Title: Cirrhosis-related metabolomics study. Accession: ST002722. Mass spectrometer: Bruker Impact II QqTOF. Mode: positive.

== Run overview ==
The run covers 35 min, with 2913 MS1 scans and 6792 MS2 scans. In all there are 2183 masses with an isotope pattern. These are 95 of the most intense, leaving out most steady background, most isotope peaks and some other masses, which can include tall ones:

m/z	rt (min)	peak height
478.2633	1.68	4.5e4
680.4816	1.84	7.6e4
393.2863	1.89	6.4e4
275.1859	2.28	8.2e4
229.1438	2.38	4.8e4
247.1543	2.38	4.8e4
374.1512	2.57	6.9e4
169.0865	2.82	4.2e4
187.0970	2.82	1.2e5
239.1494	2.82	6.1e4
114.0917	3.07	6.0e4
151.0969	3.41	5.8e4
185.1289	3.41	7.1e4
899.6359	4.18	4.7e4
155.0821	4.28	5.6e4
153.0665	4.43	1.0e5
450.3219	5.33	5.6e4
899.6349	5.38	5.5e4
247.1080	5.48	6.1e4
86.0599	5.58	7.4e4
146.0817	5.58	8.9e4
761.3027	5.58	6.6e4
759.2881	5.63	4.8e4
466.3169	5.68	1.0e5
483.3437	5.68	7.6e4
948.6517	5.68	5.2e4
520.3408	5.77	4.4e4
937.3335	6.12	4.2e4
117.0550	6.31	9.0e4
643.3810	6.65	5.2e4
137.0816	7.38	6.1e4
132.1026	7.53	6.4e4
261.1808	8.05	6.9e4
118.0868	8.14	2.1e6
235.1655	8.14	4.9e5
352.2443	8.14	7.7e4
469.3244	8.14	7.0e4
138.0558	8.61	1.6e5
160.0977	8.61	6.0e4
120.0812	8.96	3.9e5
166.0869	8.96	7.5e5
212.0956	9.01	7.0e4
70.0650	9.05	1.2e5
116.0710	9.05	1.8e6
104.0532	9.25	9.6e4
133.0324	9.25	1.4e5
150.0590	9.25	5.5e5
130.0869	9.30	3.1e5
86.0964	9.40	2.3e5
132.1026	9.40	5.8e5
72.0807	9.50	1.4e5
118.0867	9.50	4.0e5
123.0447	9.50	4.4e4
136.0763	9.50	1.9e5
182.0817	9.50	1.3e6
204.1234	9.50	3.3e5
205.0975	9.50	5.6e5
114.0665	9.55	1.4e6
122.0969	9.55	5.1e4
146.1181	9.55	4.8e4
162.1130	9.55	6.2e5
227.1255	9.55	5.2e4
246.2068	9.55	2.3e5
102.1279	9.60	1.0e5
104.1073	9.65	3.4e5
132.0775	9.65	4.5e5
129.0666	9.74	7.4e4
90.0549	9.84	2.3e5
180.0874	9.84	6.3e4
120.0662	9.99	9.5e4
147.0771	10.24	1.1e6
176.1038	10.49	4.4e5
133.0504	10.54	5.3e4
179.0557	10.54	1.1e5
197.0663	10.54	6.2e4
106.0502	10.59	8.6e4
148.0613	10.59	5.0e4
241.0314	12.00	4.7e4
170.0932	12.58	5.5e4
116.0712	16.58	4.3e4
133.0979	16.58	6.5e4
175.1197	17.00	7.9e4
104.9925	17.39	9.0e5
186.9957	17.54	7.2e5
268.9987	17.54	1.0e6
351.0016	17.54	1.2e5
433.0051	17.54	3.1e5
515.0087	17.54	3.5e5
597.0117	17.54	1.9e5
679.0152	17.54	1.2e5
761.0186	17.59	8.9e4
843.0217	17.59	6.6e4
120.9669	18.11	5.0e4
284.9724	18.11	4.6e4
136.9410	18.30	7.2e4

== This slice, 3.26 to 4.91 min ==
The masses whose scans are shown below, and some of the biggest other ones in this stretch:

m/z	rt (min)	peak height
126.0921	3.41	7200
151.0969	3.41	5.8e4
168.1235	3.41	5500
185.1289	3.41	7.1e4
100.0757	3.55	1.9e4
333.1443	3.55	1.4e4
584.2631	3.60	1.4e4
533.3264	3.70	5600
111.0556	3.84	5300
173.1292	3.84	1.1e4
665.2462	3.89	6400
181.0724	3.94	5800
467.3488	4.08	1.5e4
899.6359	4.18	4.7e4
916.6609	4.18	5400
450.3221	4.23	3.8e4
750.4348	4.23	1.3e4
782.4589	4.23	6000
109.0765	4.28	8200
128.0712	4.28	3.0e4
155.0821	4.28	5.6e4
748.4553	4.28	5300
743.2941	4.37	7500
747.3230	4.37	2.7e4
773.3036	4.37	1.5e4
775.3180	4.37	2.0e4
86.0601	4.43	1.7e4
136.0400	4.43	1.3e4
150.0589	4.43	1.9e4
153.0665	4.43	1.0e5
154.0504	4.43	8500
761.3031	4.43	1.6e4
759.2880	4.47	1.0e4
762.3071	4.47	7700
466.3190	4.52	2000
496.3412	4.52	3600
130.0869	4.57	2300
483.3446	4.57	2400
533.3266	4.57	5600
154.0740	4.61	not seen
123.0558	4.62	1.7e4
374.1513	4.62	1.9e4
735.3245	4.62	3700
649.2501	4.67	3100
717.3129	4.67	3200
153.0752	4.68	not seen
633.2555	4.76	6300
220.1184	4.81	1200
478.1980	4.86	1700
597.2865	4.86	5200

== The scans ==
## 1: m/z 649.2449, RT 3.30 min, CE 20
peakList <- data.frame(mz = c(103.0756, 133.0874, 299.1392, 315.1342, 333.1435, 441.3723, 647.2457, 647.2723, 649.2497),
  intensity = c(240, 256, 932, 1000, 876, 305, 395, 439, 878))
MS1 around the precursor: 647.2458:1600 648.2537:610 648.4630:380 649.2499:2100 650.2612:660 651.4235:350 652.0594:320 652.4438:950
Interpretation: Candidate ion formulas, none certain: C27H41N2O16+, score 0.09. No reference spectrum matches.

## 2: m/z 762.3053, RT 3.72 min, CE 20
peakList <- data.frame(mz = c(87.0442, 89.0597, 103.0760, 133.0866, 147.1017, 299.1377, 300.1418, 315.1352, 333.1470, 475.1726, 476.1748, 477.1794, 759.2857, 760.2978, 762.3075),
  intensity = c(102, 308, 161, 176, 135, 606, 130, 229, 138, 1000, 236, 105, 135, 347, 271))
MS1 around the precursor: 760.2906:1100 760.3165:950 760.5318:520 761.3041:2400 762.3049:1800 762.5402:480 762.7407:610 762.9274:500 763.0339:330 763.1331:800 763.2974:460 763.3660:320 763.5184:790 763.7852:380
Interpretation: Small ions: 89.0597 C4H9O2+, 87.0442 C4H7O2+. No confident formula. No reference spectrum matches.

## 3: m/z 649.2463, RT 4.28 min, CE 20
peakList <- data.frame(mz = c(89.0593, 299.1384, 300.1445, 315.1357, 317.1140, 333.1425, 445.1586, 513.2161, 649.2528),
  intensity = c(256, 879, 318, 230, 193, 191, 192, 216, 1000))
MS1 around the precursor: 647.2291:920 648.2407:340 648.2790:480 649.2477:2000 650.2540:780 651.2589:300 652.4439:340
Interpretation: Small ions: 89.0593 C4H9O2+. Candidate ion formulas, none certain: C27H41N2O16+, score 0.33. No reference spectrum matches.

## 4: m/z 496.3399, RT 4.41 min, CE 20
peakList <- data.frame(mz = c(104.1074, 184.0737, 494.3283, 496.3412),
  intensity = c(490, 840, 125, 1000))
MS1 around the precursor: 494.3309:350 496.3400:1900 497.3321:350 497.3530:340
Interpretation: Composition C24H51NO7P+; not identified further. Confidence 1.00. Likely class: Glycerophospholipids.
Peaks: 496.3412 C24H51NO7P+ precursor | 184.0737 C5H15NO4P+ | 104.1074 C5H14NO+

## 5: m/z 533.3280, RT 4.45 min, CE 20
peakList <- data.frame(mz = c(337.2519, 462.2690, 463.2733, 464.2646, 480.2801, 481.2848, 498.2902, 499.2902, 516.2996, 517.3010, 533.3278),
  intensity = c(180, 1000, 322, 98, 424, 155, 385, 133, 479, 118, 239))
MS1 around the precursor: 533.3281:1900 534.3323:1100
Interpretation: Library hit: Taurocholic acid; C26H45NO7S; [M+NH4]+; CC(CCC(O)=NCCS(=O)(=O)O)C1CCC2C3C(O)CC4CC(O)CCC4(C)C3CC(O)C12C.
Peaks: 533.3278 C26H49N2O7S+ precursor | 516.2996 C26H46NO7S+ (NH3 lost) | 498.2902 C26H44NO6S+ (H2O + NH3 lost) | 480.2801 C26H42NO5S+ (2 H2O + NH3 lost) | 462.2690 C26H40NO4S+

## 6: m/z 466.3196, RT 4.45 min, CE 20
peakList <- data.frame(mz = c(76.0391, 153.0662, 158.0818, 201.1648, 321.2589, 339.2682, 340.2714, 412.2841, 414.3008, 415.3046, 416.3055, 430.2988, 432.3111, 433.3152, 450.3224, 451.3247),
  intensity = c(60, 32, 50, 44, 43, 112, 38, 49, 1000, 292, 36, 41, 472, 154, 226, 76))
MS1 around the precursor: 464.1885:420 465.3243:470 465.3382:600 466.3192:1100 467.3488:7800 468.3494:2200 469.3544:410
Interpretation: Best ion formula, uncertain: C26H44NO6+.

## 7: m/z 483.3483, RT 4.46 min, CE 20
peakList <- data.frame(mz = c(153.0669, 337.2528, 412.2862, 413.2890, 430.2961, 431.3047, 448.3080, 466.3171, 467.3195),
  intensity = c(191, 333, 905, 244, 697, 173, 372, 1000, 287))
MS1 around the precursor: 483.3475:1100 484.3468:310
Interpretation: glycocholic acid, CC(CCC(=O)NCC(=O)O)C1CCC2C3C(O)CC4CC(O)CCC4(C)C3CC(O)C12C or a close isomer (C26H43NO6, [M+NH4]+). Confidence 0.98. Likely class: Steroids and steroid derivatives.
Peaks: 466.3171 C26H44NO6+ (NH3 lost) | 448.3080 C26H42NO5+ (H2O + NH3 lost) | 430.2961 C26H40NO4+ (2 H2O + NH3 lost) | 412.2862 C26H38NO3+ | 153.0669 C7H9N2O2+
Chance of each structure for C26H43NO6 [M+NH4]+: 0.18 glycocholic acid, CC(CCC(=O)NCC(=O)O)C1CCC2C3C(O)CC4CC(O)CCC4(C)C3CC(O)C12C | 0.15 CC(CCC(=O)NCC(=O)O)C1CCC2C3(O)CCC4CC(O)CCC4(C)C3CC(O)C12C | 0.13 glycohyocholic acid, CC(CCC(=O)NCC(=O)O)C1CCC2C3C(O)C(O)C4CC(O)CCC4(C)C3CCC12C | 0.12 CC(CCC(=O)NCC(=O)O)C1CCC2C3CC(O)C4CC(O)CCC4(C)C3CC(O)C12C | 0.42 something else

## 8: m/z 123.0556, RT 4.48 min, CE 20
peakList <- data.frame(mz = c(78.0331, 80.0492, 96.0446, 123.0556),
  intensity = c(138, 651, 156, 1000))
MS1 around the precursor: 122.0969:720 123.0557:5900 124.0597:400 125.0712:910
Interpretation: C6H6N2O, seen as [M+H]+; assigned to Nicotinamide, NC(=O)c1cccnc1. Confidence 0.90.
Peaks: 123.0556 C6H7N2O+ precursor | 96.0446 C5H6NO+ (HCN lost) | 80.0492 C5H6N+ (HNCO lost) | 78.0331 C5H4N+ (CH3NO lost)
Chance of each structure for C6H6N2O [M+H]+: 0.90 Nicotinamide, NC(=O)c1cccnc1 | 0.10 something else

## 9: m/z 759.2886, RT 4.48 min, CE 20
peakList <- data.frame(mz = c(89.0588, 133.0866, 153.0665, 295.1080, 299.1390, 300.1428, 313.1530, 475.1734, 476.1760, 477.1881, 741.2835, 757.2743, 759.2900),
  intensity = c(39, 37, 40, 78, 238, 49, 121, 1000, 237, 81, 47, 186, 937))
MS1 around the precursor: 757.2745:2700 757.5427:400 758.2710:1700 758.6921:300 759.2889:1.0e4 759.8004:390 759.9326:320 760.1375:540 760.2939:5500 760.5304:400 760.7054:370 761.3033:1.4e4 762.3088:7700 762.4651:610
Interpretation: Candidate ion formulas, none certain: C42H44N2NaO10+, score 0.12. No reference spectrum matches.

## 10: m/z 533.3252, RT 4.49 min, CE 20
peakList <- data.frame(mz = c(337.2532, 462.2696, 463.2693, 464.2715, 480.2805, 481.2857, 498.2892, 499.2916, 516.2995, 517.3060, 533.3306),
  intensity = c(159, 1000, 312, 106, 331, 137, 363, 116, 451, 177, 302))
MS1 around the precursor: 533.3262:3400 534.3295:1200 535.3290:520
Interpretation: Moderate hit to Taurocholic acid, CC(CCC(O)=NCCS(=O)(=O)O)C1CCC2C3C(O)CC4CC(O)CCC4(C)C3CC(O)C12C; C26H45NO7S as [M+NH4]+. The formula is firmer than the structure.
Peaks: 533.3306 C26H49N2O7S+ precursor | 516.2995 C26H46NO7S+ (NH3 lost) | 498.2892 C26H44NO6S+ (H2O + NH3 lost) | 480.2805 C26H42NO5S+ (2 H2O + NH3 lost) | 462.2696 C26H40NO4S+

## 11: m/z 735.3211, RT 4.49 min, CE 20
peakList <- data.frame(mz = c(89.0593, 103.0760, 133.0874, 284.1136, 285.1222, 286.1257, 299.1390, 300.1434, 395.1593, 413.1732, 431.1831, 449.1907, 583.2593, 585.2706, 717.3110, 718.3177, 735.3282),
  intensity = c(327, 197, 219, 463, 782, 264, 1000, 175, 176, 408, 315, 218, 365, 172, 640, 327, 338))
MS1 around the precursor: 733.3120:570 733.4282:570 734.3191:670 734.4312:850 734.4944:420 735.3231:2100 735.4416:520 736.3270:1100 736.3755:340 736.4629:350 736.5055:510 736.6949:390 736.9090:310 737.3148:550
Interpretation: Mass differences fit H2O to 717.3110. Small ions: 89.0593 C4H9O2+. Candidate ion formulas, none certain: C32H51N2O17+, score 0.12. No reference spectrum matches.

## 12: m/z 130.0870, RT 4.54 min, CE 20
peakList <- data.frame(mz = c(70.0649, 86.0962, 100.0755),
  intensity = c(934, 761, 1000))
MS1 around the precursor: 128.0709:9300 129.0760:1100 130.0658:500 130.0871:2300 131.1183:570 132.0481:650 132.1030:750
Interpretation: C6H12NO2+; most likely C6H11NO2 as [M+H]+. No structure assigned. Confidence 0.90.
Peaks: 100.0755 C5H10NO+ (CH2O lost) | 86.0962 C5H12N+ (CO2 lost) | 70.0649 C4H8N+ (C2H4O2 lost)

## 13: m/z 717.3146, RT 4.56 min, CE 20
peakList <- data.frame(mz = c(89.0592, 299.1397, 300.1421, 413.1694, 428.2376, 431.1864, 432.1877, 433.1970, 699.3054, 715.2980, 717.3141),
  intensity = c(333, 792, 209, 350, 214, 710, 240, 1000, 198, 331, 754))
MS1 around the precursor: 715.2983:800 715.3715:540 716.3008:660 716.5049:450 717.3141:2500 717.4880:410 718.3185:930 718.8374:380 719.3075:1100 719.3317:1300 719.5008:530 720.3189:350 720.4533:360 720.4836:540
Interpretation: Mass differences fit H2O to 699.3054. Small ions: 89.0592 C4H9O2+. Candidate ion formulas, none certain: C38H45N4O10+, score 0.21; C43H45N2O8+, score 0.09; C37H50ClN2O10+, score 0.09. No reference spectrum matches.

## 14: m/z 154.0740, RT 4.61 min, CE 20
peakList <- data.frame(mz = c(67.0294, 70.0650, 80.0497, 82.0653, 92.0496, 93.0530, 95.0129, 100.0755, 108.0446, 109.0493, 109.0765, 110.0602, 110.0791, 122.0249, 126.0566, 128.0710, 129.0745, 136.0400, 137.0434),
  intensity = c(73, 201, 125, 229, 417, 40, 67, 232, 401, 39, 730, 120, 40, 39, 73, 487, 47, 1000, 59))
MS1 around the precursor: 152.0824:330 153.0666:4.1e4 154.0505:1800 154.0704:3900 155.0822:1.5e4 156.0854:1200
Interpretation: Small ions: 126.0566 C6H8NO2+, 109.0765 C6H9N2+, 67.0294 C3H3N2+. No confident formula. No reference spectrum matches.

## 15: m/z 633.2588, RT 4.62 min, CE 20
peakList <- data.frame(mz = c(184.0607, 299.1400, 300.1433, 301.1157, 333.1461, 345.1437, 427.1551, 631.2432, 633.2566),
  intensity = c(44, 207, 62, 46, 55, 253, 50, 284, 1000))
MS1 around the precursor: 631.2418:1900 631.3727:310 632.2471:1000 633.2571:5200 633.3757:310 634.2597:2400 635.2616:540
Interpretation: Best ion formula, uncertain: C33H37N4O9+. The call may need more than this one scan. Confidence 0.54.
Peaks: 633.2566 C33H37N4O9+ precursor | 333.1461 C17H21N2O5+ | 301.1157 C11H17N4O6+ | 299.1400 C17H19N2O3+ | 184.0607 C8H10NO4+

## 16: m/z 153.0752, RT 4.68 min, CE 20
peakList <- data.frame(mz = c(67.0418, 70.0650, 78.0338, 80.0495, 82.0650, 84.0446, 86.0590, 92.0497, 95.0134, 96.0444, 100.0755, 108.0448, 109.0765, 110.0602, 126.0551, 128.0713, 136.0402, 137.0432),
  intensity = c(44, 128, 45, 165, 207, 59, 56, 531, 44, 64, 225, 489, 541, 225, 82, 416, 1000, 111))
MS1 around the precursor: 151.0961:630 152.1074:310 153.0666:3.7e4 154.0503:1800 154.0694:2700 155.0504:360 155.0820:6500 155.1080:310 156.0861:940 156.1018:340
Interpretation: Small ions: 86.0590 C4H8NO+, 84.0446 C4H6NO+, 70.0650 C4H8N+. No confident formula. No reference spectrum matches.

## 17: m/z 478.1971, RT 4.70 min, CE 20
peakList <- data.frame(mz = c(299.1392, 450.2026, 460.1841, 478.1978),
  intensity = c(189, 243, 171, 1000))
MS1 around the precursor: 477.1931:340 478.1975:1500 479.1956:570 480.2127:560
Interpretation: Best ion formula, uncertain: C22H24N9O4+. This ion alone may not settle the call. Confidence 0.69.
Peaks: 478.1978 C22H24N9O4+ precursor | 460.1841 C22H22N9O3+ (H2O lost) | 450.2026 C21H24N9O3+ (CO lost)

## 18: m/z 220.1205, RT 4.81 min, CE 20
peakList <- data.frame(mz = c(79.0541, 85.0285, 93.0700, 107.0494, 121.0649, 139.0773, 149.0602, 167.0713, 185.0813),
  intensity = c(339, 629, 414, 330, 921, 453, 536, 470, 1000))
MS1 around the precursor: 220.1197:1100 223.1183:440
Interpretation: C9H18NO5+; most likely C9H14O5 as [M+NH4]+. No structure assigned. Confidence 0.99.
Peaks: 185.0813 C9H13O4+ (H2O + NH3 lost) | 167.0713 C9H11O3+ (2 H2O + NH3 lost) | 149.0602 C9H9O2+ | 139.0773 C8H11O2+ | 121.0649 C8H9O+ | 107.0494 C7H7O+ | 93.0700 C7H9+ | 85.0285 C4H5O2+ (C5H13NO3 lost) | 79.0541 C6H7+

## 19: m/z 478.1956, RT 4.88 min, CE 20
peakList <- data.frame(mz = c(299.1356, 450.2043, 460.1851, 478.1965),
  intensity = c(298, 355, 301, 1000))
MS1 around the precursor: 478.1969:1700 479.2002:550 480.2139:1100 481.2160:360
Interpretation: Best ion formula, uncertain: C22H24N9O4+. This ion alone may not settle the call. Confidence 0.70.
Peaks: 478.1965 C22H24N9O4+ precursor | 460.1851 C22H22N9O3+ (H2O lost) | 450.2043 C21H24N9O3+ (CO lost) | 299.1356 C13H15N8O+ (C9H9NO3 lost)

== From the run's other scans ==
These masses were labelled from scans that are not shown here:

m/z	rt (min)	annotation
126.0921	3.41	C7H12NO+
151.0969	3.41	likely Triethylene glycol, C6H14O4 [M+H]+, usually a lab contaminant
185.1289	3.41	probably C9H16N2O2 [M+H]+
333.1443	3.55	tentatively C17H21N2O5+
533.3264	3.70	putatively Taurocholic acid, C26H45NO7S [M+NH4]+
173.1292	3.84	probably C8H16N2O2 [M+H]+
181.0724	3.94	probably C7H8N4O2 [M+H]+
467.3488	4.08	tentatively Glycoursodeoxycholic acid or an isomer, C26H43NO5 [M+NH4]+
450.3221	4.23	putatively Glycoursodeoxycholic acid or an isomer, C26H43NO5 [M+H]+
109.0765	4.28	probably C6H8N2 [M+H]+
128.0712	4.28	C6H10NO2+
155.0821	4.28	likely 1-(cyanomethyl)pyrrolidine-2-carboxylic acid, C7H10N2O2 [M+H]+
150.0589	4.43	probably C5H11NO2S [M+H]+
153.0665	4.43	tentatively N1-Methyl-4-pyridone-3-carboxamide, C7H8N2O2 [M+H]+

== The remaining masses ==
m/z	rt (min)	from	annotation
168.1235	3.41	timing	probably [M+NH4]+ of the molecule that gives 151.0969 (likely Triethylene glycol), usually a lab contaminant
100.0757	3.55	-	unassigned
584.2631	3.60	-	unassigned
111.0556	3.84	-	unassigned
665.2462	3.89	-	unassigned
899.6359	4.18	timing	probably [2M+H]+ of the molecule that gives 450.3221 (putatively Glycoursodeoxycholic acid or an isomer)
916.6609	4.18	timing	probably [2M+NH4]+ of the molecule that gives 450.3221 (putatively Glycoursodeoxycholic acid or an isomer)
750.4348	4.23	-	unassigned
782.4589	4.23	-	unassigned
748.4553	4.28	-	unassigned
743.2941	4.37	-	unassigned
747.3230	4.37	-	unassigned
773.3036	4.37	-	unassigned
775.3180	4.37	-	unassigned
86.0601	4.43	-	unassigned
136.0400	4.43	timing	probably [M+H-NH3]+ of the molecule that gives 153.0665 (tentatively N1-Methyl-4-pyridone-3-carboxamide)
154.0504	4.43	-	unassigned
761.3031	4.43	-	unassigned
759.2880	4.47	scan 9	unassigned
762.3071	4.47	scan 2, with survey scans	probably an isotope peak of 761.3031
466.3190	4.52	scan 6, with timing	probably [M+H]+ of the molecule that gives 483.3446 (glycocholic acid or an isomer)
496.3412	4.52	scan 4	C24H51NO7P+
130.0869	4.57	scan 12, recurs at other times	probably C6H11NO2 [M+H]+ (perhaps background, or a peak's tail)
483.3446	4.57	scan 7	glycocholic acid or an isomer, C26H43NO6 [M+NH4]+
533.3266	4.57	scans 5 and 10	putatively Taurocholic acid, C26H45NO7S [M+NH4]+
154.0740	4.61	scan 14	unassigned
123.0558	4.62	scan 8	Nicotinamide, C6H6N2O [M+H]+
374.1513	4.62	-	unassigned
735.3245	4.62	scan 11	unassigned
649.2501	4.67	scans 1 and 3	unassigned
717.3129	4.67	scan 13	unassigned
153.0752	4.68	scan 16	unassigned
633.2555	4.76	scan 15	tentatively C33H37N4O9+
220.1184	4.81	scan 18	probably C9H14O5 [M+NH4]+
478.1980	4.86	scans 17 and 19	tentatively C22H24N9O4+
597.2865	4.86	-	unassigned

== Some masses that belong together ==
- At 3.41 min, 2 masses probably come from one molecule, likely Triethylene glycol (C6H14O4), usually a lab contaminant: 151.0969 [M+H]+ and 168.1235 [M+NH4]+.
- At 4.23 min, 3 masses probably come from one molecule, putatively Glycoursodeoxycholic acid or an isomer (C26H43NO5): 450.3221 [M+H]+, 899.6359 [2M+H]+ and 916.6609 [2M+NH4]+.
- At 4.43 min, 2 masses probably come from one molecule, tentatively N1-Methyl-4-pyridone-3-carboxamide (C7H8N2O2): 153.0665 [M+H]+ and 136.0400 [M+H-NH3]+.
- At 4.57 min, 2 masses probably come from one molecule, glycocholic acid or an isomer (C26H43NO6): 483.3446 [M+NH4]+ and 466.3190 [M+H]+.